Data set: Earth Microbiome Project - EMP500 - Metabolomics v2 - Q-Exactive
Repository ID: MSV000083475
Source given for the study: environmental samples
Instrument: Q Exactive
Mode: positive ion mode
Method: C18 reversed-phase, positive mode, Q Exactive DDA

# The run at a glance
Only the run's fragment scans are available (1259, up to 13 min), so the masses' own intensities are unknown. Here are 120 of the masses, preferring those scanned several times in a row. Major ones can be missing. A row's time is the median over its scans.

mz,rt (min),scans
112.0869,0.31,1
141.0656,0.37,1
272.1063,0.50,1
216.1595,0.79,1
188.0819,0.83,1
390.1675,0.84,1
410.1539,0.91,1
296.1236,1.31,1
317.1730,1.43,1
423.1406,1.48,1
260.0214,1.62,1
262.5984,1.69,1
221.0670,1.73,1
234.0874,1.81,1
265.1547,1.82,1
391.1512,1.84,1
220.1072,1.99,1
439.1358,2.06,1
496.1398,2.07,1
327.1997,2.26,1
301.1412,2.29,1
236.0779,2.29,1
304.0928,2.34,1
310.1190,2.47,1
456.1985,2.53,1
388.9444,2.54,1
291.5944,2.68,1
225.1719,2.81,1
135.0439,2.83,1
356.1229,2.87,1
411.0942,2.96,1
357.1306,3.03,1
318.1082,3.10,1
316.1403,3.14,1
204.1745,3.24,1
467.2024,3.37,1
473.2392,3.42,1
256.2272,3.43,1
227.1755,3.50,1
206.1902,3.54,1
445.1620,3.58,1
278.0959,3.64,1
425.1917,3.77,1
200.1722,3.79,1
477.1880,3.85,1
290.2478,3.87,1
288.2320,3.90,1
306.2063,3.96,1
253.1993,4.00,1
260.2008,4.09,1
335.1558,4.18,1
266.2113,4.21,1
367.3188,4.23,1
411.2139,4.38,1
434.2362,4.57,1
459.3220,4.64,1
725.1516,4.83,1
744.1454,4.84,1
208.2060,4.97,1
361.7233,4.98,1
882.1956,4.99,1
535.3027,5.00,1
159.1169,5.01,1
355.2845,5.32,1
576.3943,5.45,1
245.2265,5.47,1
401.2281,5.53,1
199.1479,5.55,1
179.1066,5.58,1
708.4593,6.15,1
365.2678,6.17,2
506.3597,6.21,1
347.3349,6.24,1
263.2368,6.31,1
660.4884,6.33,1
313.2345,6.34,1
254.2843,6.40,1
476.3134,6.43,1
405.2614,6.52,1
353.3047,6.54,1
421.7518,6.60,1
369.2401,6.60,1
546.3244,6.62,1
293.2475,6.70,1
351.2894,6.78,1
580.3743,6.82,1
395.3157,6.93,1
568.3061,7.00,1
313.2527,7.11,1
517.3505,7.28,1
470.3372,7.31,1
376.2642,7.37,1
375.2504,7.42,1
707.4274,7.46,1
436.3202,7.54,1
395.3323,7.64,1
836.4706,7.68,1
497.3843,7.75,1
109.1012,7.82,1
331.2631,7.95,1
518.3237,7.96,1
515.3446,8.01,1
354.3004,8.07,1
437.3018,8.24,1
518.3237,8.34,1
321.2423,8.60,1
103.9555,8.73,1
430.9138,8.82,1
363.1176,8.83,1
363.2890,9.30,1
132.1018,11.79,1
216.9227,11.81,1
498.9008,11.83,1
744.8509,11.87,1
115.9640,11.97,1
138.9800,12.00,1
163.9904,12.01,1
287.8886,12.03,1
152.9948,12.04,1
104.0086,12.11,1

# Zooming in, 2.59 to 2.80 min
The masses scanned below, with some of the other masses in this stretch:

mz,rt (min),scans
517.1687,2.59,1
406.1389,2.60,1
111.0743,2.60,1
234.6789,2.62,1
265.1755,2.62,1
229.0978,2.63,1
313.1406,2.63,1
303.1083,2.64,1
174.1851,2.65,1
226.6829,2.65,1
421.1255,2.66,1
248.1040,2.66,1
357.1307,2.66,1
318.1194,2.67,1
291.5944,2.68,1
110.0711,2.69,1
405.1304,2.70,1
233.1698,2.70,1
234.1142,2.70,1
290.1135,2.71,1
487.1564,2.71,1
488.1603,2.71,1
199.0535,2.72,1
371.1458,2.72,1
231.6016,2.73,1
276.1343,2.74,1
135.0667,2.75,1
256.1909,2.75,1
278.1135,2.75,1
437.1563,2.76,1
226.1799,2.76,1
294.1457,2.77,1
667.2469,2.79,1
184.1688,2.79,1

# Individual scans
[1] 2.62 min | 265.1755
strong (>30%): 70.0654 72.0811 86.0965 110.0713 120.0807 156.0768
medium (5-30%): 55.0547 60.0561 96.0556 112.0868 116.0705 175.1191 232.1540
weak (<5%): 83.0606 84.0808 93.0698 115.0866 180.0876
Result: By mass alone: 116.0705 C5H10NO2+, 112.0868 C5H10N3+, 110.0713 C5H8N3+, 96.0556 C4H6N3+, 86.0965 C5H12N+, 72.0811 C4H10N+, 70.0654 C4H8N+.

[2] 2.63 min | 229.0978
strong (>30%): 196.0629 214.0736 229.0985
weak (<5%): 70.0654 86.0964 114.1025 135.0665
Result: Ion formula probably C13H13N2O2+.
Possible structures for C13H12N2O2 [M+H]+ (probability): Aaptamine, COc1cc2c3c(ccnc3c1OC)NC=C2 (0.43); aaptosine, COc1cc2cc[nH]c3ccnc(OC)c1c23 (0.07); other (0.50)
Peak formulas, by exact mass: 70.0654 C4H8N+ (loss of C9H5NO2); 196.0629 C12H8N2O+•; 214.0736 C12H10N2O2+•; 229.0985 C13H13N2O2+ precursor

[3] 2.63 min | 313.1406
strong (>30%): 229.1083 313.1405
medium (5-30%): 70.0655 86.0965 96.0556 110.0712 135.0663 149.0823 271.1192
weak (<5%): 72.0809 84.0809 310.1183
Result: Ion formula probably C15H17N6O2+.
Peak formulas, by exact mass: 70.0655 C4H8N+; 72.0809 C4H10N+; 84.0809 C5H10N+; 86.0965 C5H12N+; 96.0556 C4H6N3+; 110.0712 C5H8N3+; 135.0663 C6H7N4+ (loss of C9H10N2O2); 149.0823 C7H9N4+ (loss of C8H8N2O2); 229.1083 C12H13N4O+ (loss of C3H4N2O); 271.1192 C14H15N4O2+ (loss of CH2N2); 313.1405 C15H17N6O2+ precursor

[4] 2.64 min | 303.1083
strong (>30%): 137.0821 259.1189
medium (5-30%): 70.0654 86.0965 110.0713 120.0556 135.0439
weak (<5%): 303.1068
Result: Losses from the precursor: CO2 to 259.1189. By mass alone: 137.0821 C6H9N4+, 120.0556 C6H6N3+, 110.0713 C5H8N3+, 86.0965 C5H12N+, 70.0654 C4H8N+. Formula candidates: C14H15N4O4+ 0.46.

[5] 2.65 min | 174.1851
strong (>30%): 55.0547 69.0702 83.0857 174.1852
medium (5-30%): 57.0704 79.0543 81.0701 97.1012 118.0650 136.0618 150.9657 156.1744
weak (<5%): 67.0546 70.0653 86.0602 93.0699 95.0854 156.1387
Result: Likely formula C10H23NO ([M+H]+, ion C10H24NO+).
Possible structures for C10H23NO [M+H]+ (probability): 10-aminodecan-1-ol, NCCCCCCCCCCO (0.38); other (0.62)
Peak formulas, by exact mass: 55.0547 C4H7+; 57.0704 C4H9+ (loss of C6H15NO); 67.0546 C5H7+; 69.0702 C5H9+; 70.0653 C4H8N+; 81.0701 C6H9+; 83.0857 C6H11+; 95.0854 C7H11+; 97.1012 C7H13+; 156.1744 C10H22N+ (loss of H2O); 174.1852 C10H24NO+ precursor

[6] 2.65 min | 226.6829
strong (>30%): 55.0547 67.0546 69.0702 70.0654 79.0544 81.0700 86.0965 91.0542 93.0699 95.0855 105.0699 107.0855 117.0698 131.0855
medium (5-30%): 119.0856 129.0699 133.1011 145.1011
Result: Unknown.

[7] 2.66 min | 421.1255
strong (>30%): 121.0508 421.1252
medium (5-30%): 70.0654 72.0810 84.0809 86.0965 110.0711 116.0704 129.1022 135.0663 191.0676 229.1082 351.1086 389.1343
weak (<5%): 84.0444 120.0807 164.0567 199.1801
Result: By mass alone: 164.0567 C6H6N5O+, 135.0663 C6H7N4+, 129.1022 C6H13N2O+, 121.0508 C5H5N4+, 120.0807 C8H10N+, 116.0704 C5H10NO2+, 110.0711 C5H8N3+, 86.0965 C5H12N+, 84.0809 C5H10N+, 84.0444 C4H6NO+, 72.0810 C4H10N+, 70.0654 C4H8N+. Formula candidates: C20H17N6O5+ 0.49.

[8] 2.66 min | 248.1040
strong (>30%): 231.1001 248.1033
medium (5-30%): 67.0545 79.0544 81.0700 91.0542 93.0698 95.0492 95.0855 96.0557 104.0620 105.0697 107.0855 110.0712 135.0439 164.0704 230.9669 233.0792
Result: Losses from the precursor: C2H8NO4P to 107.0855. By mass alone: 110.0712 C5H8N3+, 107.0855 C8H11+, 105.0697 C8H9+, 96.0557 C4H6N3+, 95.0855 C7H11+, 95.0492 C6H7O+, 93.0698 C7H9+, 91.0542 C7H7+, 81.0700 C6H9+, 79.0544 C6H7+, 67.0545 C5H7+.

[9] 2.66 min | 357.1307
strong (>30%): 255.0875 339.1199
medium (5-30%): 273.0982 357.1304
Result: Losses from the precursor: H2O to 339.1199.

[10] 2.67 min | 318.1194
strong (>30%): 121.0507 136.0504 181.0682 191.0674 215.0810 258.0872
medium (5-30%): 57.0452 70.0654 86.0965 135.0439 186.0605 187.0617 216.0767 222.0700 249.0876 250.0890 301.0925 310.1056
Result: Losses from the precursor: NH3 to 301.0925. Formula candidates: C14H16N5O4+ 0.64. If right, neutral C14H15N5O4, [M+H]+. Assuming C14H16N5O4+: peaks explained: 301.0925 C14H13N4O4+, 258.0872 C13H12N3O3+, 249.0876 C12H13N2O4+, 216.0767 C11H10N3O2+, 215.0810 C12H11N2O2+, 187.0617 C9H7N4O+, 136.0504 C6H6N3O+, 135.0439 C8H7O2+, 121.0507 C5H5N4+, 70.0654 C4H8N+, 57.0452 C2H5N2+.

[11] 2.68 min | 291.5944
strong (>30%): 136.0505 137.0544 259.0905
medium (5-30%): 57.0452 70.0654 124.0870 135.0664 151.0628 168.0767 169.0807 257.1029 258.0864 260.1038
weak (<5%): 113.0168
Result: By mass alone: 70.0654 C4H8N+.

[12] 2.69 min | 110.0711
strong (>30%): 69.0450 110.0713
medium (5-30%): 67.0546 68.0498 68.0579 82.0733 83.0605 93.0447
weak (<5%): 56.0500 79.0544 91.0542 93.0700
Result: Ion formula C5H8N3+; adduct and structure open.
Peak formulas, by exact mass: 56.0500 C3H6N+ (loss of C2H2N2); 68.0498 C4H6N+ (loss of CH2N2); 69.0450 C3H5N2+ (loss of C2H3N); 83.0605 C4H7N2+ (loss of HCN); 93.0447 C5H5N2+ (loss of NH3); 110.0713 C5H8N3+ precursor

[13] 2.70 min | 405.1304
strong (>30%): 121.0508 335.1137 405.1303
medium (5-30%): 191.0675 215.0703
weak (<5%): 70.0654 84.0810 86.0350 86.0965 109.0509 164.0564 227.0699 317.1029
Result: Formula candidates: C20H17N6O4+ 0.71. If right, neutral C20H16N6O4, [M+H]+. Assuming C20H17N6O4+: fragment formulas: 335.1137 C18H15N4O3+, 317.1029 C18H13N4O2+, 227.0699 C14H11O3+, 215.0703 C13H11O3+, 191.0675 C7H7N6O+, 164.0564 C6H6N5O+, 121.0508 C5H5N4+, 109.0509 C4H5N4+, 70.0654 C4H8N+.

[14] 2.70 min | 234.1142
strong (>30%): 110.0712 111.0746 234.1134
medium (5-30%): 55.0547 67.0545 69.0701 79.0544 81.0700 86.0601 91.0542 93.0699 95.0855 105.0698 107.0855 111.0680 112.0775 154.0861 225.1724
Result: By mass alone: 154.0861 C8H12NO2+, 107.0855 C8H11+, 105.0698 C8H9+, 95.0855 C7H11+, 93.0699 C7H9+, 91.0542 C7H7+, 86.0601 C4H8NO+, 81.0700 C6H9+, 79.0544 C6H7+, 69.0701 C5H9+, 67.0545 C5H7+.

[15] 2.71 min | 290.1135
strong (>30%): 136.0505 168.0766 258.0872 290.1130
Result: Likely formula C14H15N3O4 ([M+H]+, ion C14H16N3O4+).
Peak formulas, by exact mass: 136.0505 C6H6N3O+ (loss of C8H10O3); 168.0766 C7H10N3O2+ (loss of C7H6O2); 258.0872 C13H12N3O3+ (loss of CH4O); 290.1130 C14H16N3O4+ precursor

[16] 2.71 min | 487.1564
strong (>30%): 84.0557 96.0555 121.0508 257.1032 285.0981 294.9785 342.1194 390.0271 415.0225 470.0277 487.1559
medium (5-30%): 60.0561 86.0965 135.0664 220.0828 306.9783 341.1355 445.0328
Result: By mass alone: 135.0664 C6H7N4+, 121.0508 C5H5N4+, 96.0555 C4H6N3+, 86.0965 C5H12N+, 84.0557 C3H6N3+.

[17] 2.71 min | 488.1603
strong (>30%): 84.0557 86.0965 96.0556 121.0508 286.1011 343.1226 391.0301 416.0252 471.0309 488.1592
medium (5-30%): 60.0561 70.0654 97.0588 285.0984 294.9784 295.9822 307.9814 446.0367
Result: By mass alone: 121.0508 C5H5N4+, 96.0556 C4H6N3+, 86.0965 C5H12N+, 84.0557 C3H6N3+, 70.0654 C4H8N+.

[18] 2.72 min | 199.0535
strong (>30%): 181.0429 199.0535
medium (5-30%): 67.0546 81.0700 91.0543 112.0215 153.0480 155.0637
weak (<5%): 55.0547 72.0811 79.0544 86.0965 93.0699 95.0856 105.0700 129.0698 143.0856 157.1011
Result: C8H11N2O2S+ fits the precursor's mass; [M+H]+ of C8H10N2O2S. Structure not assigned.
Peak formulas, by exact mass: 55.0547 C4H7+ (loss of C4H4N2O2S); 67.0546 C5H7+ (loss of C3H4N2O2S); 79.0544 C6H7+ (loss of C2H4N2O2S); 81.0700 C6H9+ (loss of C2H2N2O2S); 91.0543 C7H7+ (loss of CH4N2O2S); 93.0699 C7H9+ (loss of CH2N2O2S); 95.0856 C7H11+ (loss of CN2O2S); 105.0700 C8H9+ (loss of H2N2O2S); 112.0215 C5H6NS+ (loss of C3H5NO2); 153.0480 C7H9N2S+ (loss of CH2O2); 155.0637 C7H11N2S+ (loss of CO2); 181.0429 C8H9N2OS+ (loss of H2O); 199.0535 C8H11N2O2S+ precursor

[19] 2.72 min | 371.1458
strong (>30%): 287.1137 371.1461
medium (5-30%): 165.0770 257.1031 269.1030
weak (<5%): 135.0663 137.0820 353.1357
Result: Formula candidates: C17H27N2O3S2+ 0.51. If right, neutral C17H26N2O3S2, [M+H]+. Assuming C17H27N2O3S2+: fragments: 353.1357 C17H25N2O2S2+, 287.1137 C14H23O2S2+, 269.1030 C14H21OS2+, 257.1031 C13H21OS2+, 165.0770 C7H17S2+.

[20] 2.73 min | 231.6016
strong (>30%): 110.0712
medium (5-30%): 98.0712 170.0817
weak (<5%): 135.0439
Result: Unassigned.

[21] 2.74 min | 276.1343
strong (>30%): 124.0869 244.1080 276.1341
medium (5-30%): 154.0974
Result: Likely formula C14H17N3O3 ([M+H]+, ion C14H18N3O3+). Likely class: Benzodioxoles.
Peak formulas, by exact mass: 124.0869 C6H10N3+ (loss of C8H8O3); 154.0974 C7H12N3O+ (loss of C7H6O2); 244.1080 C13H14N3O2+ (loss of CH4O); 276.1341 C14H18N3O3+ precursor

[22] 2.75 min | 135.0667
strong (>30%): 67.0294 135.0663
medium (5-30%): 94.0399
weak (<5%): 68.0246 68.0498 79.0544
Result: Ion formula C6H7N4+; adduct and structure open.
Peak formulas, by exact mass: 67.0294 C3H3N2+ (loss of C3H4N2); 68.0498 C4H6N+ (loss of C2HN3); 94.0399 C4H4N3+ (loss of C2H3N); 135.0663 C6H7N4+ precursor

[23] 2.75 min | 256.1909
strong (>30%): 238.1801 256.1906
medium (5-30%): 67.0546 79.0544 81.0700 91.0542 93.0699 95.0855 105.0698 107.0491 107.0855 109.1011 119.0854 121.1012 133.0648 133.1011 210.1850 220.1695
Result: Ion formula C14H26NO3+; adduct and structure open.
Peak formulas, by exact mass: 67.0546 C5H7+ (loss of C9H19NO3); 79.0544 C6H7+ (loss of C8H19NO3); 81.0700 C6H9+ (loss of C8H17NO3); 91.0542 C7H7+; 93.0699 C7H9+ (loss of C7H17NO3); 95.0855 C7H11+ (loss of C7H15NO3); 105.0698 C8H9+; 107.0491 C7H7O+; 107.0855 C8H11+ (loss of C6H15NO3); 109.1011 C8H13+ (loss of C6H13NO3); 119.0854 C9H11+; 121.1012 C9H13+ (loss of C5H13NO3); 133.0648 C9H9O+; 133.1011 C10H13+; 210.1850 C13H24NO+ (loss of CH2O2); 220.1695 C14H22NO+ (loss of 2 H2O); 238.1801 C14H24NO2+ (loss of H2O); 256.1906 C14H26NO3+ precursor

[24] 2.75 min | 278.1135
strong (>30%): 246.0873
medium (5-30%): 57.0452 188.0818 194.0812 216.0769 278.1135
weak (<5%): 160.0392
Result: Likely formula C13H15N3O4 ([M+H]+, ion C13H16N3O4+).
Peak formulas, by exact mass: 57.0452 C2H5N2+; 160.0392 C9H6NO2+ (loss of C4H10N2O2); 188.0818 C10H10N3O+ (loss of C3H6O3); 194.0812 C10H12NO3+ (loss of C3H4N2O); 216.0769 C11H10N3O2+ (loss of C2H6O2); 246.0873 C12H12N3O3+ (loss of CH4O); 278.1135 C13H16N3O4+ precursor

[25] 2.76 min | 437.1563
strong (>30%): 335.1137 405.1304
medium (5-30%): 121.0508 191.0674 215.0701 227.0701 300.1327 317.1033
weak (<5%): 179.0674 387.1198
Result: Ion formula probably C21H21N6O5+.
Peak formulas, by exact mass: 121.0508 C5H5N4+; 179.0674 C6H7N6O+; 191.0674 C7H7N6O+; 215.0701 C13H11O3+; 227.0701 C14H11O3+; 317.1033 C18H13N4O2+ (loss of C3H8N2O3); 335.1137 C18H15N4O3+ (loss of C3H6N2O2); 387.1198 C20H15N6O3+; 405.1304 C20H17N6O4+ (loss of CH4O)

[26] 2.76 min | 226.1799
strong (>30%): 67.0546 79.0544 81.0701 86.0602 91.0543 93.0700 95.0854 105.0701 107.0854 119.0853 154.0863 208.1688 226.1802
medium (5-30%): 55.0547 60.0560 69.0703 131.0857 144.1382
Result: Ion formula C13H24NO2+; adduct and structure open.
Peak formulas, by exact mass: 55.0547 C4H7+ (loss of C9H17NO2); 67.0546 C5H7+ (loss of C8H17NO2); 69.0703 C5H9+ (loss of C8H15NO2); 79.0544 C6H7+ (loss of C7H17NO2); 81.0701 C6H9+ (loss of C7H15NO2); 91.0543 C7H7+; 93.0700 C7H9+ (loss of C6H15NO2); 95.0854 C7H11+ (loss of C6H13NO2); 105.0701 C8H9+; 107.0854 C8H11+ (loss of C5H13NO2); 119.0853 C9H11+; 131.0857 C10H11+; 154.0863 C8H12NO2+ (loss of C5H12); 208.1688 C13H22NO+ (loss of H2O); 226.1802 C13H24NO2+ precursor

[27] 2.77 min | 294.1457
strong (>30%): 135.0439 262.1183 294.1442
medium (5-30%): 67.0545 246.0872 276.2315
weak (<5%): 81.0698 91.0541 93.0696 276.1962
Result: Losses from the precursor: CH4O to 262.1183. By mass alone: 67.0545 C5H7+.

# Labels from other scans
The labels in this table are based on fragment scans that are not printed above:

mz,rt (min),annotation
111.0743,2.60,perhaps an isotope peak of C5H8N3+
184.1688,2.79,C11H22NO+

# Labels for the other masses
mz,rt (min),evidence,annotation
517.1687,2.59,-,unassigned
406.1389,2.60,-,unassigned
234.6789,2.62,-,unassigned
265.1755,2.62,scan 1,unassigned
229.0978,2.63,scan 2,tentatively C13H13N2O2+
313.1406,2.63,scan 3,tentatively C15H17N6O2+
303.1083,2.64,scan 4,unassigned
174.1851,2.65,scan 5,probably C10H23NO [M+H]+
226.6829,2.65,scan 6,unassigned
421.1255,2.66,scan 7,unassigned
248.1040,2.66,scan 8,unassigned
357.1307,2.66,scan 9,unassigned
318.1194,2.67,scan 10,unassigned
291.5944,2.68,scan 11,unassigned
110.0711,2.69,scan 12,C5H8N3+
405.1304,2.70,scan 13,unassigned
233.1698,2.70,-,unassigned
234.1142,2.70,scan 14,unassigned
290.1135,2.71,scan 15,probably C14H15N3O4 [M+H]+
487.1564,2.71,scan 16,unassigned
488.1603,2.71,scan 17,unassigned
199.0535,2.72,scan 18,probably C8H10N2O2S [M+H]+
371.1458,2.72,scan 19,unassigned
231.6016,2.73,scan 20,unassigned
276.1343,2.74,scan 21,probably C14H17N3O3 [M+H]+
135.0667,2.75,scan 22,C6H7N4+
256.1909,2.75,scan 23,C14H26NO3+
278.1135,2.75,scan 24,probably C13H15N3O4 [M+H]+
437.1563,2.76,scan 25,tentatively C21H21N6O5+
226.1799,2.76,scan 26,C13H24NO2+
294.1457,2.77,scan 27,unassigned
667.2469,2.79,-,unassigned